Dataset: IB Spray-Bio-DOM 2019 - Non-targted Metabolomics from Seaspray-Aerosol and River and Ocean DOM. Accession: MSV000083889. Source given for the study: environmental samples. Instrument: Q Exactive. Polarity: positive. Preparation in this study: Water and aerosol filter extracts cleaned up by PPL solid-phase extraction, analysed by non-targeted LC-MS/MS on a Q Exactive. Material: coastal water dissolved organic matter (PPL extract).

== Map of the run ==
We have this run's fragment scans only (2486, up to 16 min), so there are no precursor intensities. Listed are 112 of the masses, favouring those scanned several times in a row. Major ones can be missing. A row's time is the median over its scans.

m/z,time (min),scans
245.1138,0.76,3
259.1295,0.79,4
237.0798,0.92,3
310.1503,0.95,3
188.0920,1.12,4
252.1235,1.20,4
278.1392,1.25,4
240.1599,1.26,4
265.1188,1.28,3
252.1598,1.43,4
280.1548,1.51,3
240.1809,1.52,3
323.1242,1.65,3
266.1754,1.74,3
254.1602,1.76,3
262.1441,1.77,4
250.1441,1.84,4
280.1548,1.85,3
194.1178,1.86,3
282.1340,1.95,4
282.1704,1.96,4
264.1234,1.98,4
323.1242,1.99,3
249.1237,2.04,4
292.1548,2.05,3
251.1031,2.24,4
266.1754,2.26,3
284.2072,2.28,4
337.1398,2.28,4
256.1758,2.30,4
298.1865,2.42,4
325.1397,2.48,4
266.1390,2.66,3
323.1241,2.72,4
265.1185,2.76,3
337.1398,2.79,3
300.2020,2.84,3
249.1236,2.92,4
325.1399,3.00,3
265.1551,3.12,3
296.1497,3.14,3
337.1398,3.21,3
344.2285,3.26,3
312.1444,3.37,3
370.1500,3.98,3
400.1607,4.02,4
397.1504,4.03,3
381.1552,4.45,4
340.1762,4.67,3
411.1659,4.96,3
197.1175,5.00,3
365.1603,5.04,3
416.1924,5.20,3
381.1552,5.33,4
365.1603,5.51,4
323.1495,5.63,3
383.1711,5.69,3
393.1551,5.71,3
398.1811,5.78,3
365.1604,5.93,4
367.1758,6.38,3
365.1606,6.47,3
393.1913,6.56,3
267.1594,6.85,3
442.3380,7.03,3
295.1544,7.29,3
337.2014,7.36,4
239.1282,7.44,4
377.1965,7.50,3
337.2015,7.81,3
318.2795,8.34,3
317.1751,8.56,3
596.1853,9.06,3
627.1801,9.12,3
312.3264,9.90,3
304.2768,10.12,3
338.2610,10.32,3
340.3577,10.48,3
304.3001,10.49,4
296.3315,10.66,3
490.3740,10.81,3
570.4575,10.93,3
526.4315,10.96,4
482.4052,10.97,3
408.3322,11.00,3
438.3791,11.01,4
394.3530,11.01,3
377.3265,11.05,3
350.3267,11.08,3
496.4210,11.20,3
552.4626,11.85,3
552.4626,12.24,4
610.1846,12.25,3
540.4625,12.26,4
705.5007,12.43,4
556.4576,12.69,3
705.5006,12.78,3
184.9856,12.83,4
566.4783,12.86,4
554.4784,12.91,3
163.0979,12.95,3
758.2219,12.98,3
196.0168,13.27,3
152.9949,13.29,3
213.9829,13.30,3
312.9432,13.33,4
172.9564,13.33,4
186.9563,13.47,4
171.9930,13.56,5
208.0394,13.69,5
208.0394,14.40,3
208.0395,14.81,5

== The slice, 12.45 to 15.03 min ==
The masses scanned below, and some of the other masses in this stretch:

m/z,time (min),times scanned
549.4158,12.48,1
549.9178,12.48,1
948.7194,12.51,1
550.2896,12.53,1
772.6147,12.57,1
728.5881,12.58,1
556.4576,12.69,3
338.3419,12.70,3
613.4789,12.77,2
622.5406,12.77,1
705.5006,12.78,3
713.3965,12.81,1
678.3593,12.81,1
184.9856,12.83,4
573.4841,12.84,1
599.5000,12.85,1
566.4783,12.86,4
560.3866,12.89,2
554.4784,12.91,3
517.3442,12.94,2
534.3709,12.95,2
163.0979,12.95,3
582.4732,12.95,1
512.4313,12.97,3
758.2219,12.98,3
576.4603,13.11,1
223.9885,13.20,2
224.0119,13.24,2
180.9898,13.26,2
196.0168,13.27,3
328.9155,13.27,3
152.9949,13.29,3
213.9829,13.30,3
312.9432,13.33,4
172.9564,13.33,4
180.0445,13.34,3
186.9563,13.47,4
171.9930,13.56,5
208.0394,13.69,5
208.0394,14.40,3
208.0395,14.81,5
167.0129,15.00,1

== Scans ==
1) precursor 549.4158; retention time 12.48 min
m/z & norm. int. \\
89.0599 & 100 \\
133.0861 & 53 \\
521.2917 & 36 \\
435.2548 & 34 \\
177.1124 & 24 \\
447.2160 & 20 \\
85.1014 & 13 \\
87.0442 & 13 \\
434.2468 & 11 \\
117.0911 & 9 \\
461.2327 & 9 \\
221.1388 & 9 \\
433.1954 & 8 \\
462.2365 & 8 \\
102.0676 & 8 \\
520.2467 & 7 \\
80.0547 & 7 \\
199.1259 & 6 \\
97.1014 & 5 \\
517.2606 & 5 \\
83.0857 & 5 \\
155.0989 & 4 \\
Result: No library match. No confident formula. Small ions: 133.0861 C6H13O3+, 117.0911 C6H13O2+, 97.1014 C7H13+, 89.0599 C4H9O2+, 87.0442 C4H7O2+, 85.1014 C6H13+.

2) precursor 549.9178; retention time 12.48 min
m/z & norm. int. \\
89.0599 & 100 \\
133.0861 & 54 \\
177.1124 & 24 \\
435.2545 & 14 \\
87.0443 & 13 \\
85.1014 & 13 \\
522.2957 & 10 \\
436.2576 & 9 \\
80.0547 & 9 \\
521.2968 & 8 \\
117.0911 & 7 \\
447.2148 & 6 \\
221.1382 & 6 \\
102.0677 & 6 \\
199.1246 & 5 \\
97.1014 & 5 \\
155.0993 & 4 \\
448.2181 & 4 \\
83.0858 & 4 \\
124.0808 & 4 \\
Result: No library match. No confident formula. Small ions: 133.0861 C6H13O3+, 117.0911 C6H13O2+, 89.0599 C4H9O2+, 87.0443 C4H7O2+, 85.1014 C6H13+.

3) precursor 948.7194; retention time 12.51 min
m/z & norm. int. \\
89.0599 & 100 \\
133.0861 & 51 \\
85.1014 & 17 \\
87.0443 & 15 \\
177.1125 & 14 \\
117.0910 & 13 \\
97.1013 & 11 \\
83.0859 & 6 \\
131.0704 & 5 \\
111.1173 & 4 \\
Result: Likely formula C48H98O16 ([M+NH4]+, ion C48H102NO16+). Confidence 0.89.
Peak formulas, by exact mass: 177.1125 C8H17O4+; 133.0861 C6H13O3+; 131.0704 C6H11O3+; 117.0910 C6H13O2+; 111.1173 C8H15+; 97.1013 C7H13+; 89.0599 C4H9O2+; 87.0443 C4H7O2+; 85.1014 C6H13+; 83.0859 C6H11+
Candidates for C48H98O16 [M+NH4]+, with the chance of each: CCCCCCCCCCCCCCCCCCOCCOCCOCCOCCOCCOCCOCCOCCOCCOCCOCCOCCOCCOCCOCCO, p=48%; not listed, p=52%

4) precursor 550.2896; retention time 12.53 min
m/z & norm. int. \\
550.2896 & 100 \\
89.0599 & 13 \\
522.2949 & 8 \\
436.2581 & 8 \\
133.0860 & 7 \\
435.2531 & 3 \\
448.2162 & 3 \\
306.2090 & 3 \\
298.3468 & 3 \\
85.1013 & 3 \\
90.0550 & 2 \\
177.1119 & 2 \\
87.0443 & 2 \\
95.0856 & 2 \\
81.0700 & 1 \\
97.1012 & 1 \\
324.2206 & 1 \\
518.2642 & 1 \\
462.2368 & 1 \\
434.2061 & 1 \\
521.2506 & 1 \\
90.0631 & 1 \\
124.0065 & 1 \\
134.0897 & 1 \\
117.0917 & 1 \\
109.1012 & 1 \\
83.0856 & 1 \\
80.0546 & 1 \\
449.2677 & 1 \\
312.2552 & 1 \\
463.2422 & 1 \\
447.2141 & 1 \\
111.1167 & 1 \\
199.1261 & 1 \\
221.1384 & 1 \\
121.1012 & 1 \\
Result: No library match. Tentative formulas, best first: C27H46NNaO7P+ 0.36. Losses from the precursor: CO to 522.2949, CH4O to 518.2642. Small ions: 133.0860 C6H13O3+, 121.1012 C9H13+, 117.0917 C6H13O2+, 111.1167 C8H15+, 109.1012 C8H13+, 97.1012 C7H13+, 95.0856 C7H11+, 90.0550 C3H8NO2+, 89.0599 C4H9O2+, 87.0443 C4H7O2+, 85.1013 C6H13+, 83.0856 C6H11+, 81.0700 C6H9+.

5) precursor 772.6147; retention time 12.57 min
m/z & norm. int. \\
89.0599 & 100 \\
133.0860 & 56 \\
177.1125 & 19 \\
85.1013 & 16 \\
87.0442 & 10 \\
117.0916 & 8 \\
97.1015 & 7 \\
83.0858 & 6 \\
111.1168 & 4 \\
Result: Tentatively CCCCCCCCCCCCCCCCCCOCCOCCOCCOCCOCCOCCOCCOCCOCCOCCOCCO or a related isomer (C40H82O12, [M+NH4]+). Confidence 0.51. Likely class: Organooxygen compounds.
Peak formulas, by exact mass: 177.1125 C8H17O4+; 133.0860 C6H13O3+; 117.0916 C6H13O2+; 111.1168 C8H15+; 97.1015 C7H13+; 89.0599 C4H9O2+; 87.0442 C4H7O2+; 85.1013 C6H13+; 83.0858 C6H11+

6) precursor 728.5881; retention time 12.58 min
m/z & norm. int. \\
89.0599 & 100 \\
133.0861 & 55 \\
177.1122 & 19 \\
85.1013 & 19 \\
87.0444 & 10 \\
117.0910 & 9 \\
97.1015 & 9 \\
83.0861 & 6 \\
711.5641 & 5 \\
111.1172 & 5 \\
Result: Tentatively CCCCCCCCCCCCCCCCCCOCCOCCOCCOCCOCCOCCOCCOCCOCCOCCO or a related isomer (C38H78O11, [M+NH4]+). Confidence 0.53. Likely class: Organooxygen compounds.
Peak formulas, by exact mass: 711.5641 C38H79O11+; 117.0910 C6H13O2+; 111.1172 C8H15+; 97.1015 C7H13+; 87.0444 C4H7O2+; 85.1013 C6H13+; 83.0861 C6H11+

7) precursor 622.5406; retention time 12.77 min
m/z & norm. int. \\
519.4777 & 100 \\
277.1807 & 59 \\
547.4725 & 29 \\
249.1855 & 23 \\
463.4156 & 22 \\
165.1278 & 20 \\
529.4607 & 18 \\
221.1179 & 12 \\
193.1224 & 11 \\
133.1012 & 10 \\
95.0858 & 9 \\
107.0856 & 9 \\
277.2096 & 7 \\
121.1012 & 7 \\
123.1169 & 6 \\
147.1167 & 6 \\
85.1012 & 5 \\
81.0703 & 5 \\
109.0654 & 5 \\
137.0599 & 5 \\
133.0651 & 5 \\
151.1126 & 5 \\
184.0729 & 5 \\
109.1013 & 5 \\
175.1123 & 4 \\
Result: Tentative composition C38H72NO5+. Confidence 0.78.
Peak formulas, by exact mass: 547.4725 C35H63O4+; 529.4607 C35H61O3+; 519.4777 C34H63O3+; 463.4156 C30H55O3+; 277.1807 C17H25O3+; 249.1855 C16H25O2+; 221.1179 C13H17O3+; 193.1224 C12H17O2+; 175.1123 C12H15O+; 165.1278 C11H17O+; 151.1126 C10H15O+; 147.1167 C11H15+; 137.0599 C8H9O2+; 133.1012 C10H13+; 133.0651 C9H9O+; 123.1169 C9H15+; 121.1012 C9H13+; 109.1013 C8H13+; 109.0654 C7H9O+; 107.0856 C8H11+; 95.0858 C7H11+; 85.1012 C6H13+; 81.0703 C6H9+

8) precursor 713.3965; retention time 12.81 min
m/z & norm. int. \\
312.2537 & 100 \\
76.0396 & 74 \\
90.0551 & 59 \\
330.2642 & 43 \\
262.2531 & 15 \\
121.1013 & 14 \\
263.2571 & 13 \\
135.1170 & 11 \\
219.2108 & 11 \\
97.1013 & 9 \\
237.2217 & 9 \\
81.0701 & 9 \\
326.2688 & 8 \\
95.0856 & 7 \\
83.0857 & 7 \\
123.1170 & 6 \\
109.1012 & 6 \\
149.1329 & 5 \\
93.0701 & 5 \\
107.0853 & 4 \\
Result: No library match. Tentative formulas, best first: C46H53N2O5+ 0.12. Small ions: 149.1329 C11H17+, 135.1170 C10H15+, 123.1170 C9H15+, 121.1013 C9H13+, 109.1012 C8H13+, 97.1013 C7H13+, 95.0856 C7H11+, 90.0551 C3H8NO2+, 83.0857 C6H11+, 81.0701 C6H9+, 76.0396 C2H6NO2+.

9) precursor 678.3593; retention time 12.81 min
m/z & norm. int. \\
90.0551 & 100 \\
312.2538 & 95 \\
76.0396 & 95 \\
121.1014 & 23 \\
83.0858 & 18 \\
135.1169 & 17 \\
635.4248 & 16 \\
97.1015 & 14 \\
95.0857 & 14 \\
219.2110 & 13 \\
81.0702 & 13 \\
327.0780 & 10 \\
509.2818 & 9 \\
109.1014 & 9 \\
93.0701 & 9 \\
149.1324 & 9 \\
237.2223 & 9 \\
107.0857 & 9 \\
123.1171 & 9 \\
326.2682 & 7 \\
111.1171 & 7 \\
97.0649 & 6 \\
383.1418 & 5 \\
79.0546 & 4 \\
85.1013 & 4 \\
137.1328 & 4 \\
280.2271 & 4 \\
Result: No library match. No confident formula. Small ions: 149.1324 C11H17+, 135.1169 C10H15+, 123.1171 C9H15+, 121.1014 C9H13+, 111.1171 C8H15+, 109.1014 C8H13+, 107.0857 C8H11+, 97.1015 C7H13+, 97.0649 C6H9O+, 95.0857 C7H11+, 93.0701 C7H9+, 90.0551 C3H8NO2+, 83.0858 C6H11+, 81.0702 C6H9+, 76.0396 C2H6NO2+.

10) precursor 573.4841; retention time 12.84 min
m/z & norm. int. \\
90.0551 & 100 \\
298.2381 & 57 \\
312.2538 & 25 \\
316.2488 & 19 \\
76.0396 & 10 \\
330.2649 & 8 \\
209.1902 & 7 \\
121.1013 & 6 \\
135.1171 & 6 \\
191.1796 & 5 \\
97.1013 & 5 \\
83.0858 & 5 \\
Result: Tentative composition C32H65N2O6+. Confidence 0.56.
Peak formulas, by exact mass: 330.2649 C18H36NO4+; 316.2488 C17H34NO4+; 312.2538 C18H34NO3+; 298.2381 C17H32NO3+; 209.1902 C14H25O+; 191.1796 C14H23+; 135.1171 C10H15+; 121.1013 C9H13+; 97.1013 C7H13+; 90.0551 C3H8NO2+; 83.0858 C6H11+; 76.0396 C2H6NO2+

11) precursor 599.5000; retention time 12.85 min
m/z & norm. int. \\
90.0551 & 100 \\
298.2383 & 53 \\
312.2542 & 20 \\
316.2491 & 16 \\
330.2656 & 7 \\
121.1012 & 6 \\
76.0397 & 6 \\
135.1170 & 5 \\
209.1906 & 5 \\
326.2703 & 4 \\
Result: Likely formula C34H63NO6 ([M+NH4]+, ion C34H67N2O6+). Confidence 0.86. Likely class: Carboxylic acids and derivatives.
Peak formulas, by exact mass: 330.2656 C18H36NO4+; 326.2703 C19H36NO3+; 316.2491 C17H34NO4+; 312.2542 C18H34NO3+; 298.2383 C17H32NO3+; 209.1906 C14H25O+; 135.1170 C10H15+; 121.1012 C9H13+; 90.0551 C3H8NO2+; 76.0397 C2H6NO2+

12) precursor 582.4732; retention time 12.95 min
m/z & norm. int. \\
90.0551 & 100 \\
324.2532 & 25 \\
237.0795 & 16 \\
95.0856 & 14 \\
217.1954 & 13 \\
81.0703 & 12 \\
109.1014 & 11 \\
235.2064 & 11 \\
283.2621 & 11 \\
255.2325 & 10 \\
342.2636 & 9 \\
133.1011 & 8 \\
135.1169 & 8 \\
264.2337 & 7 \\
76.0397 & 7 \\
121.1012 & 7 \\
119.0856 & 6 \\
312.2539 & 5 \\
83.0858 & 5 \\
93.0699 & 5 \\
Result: Likely formula C34H63NO6 ([M+H]+, ion C34H64NO6+). Confidence 0.71. Likely class: Carboxylic acids and derivatives.
Peak formulas, by exact mass: 342.2636 C19H36NO4+; 324.2532 C19H34NO3+; 312.2539 C18H34NO3+; 255.2325 C16H31O2+; 235.2064 C16H27O+; 217.1954 C16H25+; 135.1169 C10H15+; 133.1011 C10H13+; 121.1012 C9H13+; 119.0856 C9H11+; 109.1014 C8H13+; 95.0856 C7H11+; 93.0699 C7H9+; 90.0551 C3H8NO2+; 83.0858 C6H11+; 81.0703 C6H9+; 76.0397 C2H6NO2+

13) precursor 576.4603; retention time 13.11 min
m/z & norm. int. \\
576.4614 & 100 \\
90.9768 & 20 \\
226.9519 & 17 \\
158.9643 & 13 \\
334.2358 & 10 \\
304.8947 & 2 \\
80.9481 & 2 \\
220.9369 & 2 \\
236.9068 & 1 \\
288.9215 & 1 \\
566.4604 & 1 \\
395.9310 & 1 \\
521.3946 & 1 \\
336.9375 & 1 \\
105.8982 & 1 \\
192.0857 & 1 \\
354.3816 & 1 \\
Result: The ion is C33H63NNaO5+. This scan alone may not settle the call.

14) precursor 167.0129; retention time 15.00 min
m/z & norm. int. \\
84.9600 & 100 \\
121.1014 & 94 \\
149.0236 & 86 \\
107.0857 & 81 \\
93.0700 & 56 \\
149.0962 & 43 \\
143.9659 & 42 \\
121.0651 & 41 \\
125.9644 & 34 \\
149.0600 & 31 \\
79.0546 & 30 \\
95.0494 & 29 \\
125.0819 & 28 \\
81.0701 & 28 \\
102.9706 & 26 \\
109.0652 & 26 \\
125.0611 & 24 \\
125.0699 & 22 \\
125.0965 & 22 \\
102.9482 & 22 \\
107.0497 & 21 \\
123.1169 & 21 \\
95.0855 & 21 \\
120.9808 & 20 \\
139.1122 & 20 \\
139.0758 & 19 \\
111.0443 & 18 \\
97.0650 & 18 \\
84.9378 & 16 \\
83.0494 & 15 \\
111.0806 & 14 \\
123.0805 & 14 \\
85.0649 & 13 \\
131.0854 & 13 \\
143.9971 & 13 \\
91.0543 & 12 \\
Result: Reads as inorganic or metal-containing ion. This scan alone may not settle the call. Confidence 0.78.

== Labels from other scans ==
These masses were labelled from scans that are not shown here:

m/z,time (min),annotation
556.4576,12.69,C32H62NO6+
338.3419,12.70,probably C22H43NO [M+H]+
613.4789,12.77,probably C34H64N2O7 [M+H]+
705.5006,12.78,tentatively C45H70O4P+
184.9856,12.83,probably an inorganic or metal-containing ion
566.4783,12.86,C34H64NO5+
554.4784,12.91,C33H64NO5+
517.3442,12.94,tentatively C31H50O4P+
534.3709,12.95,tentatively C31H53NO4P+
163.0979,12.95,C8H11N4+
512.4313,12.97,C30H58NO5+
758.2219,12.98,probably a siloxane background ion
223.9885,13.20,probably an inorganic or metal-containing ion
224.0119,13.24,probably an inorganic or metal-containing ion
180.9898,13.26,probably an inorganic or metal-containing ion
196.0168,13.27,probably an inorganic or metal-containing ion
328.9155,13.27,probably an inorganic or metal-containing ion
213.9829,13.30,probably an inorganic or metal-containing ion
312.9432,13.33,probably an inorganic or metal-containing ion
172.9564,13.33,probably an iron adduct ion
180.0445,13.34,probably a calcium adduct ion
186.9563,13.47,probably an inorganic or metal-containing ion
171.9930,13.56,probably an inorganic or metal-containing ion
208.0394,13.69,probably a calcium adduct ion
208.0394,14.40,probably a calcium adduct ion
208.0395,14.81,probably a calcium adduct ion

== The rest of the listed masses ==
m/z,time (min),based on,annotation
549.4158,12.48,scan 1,not assigned
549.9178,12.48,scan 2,not assigned
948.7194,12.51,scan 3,probably C48H98O16 [M+NH4]+
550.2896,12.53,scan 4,not assigned
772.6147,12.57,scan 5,"tentatively CCCCCCCCCCCCCCCCCCOCCOCCOCCOCCOCCOCCOCCOCCOCCOCCOCCO or an isomer, C40H82O12 [M+NH4]+, usually a lab contaminant"
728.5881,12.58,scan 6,"tentatively CCCCCCCCCCCCCCCCCCOCCOCCOCCOCCOCCOCCOCCOCCOCCOCCO or an isomer, C38H78O11 [M+NH4]+, usually a lab contaminant"
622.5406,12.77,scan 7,tentatively C38H72NO5+
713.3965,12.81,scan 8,not assigned
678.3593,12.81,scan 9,not assigned
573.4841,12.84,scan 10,tentatively C32H65N2O6+
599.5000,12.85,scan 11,probably C34H63NO6 [M+NH4]+
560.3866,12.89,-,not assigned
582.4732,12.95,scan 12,probably C34H63NO6 [M+H]+
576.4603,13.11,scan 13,probably C33H63NNaO5+
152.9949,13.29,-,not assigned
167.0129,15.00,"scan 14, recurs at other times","probably an inorganic or metal-containing ion (perhaps background, or a peak's tail)"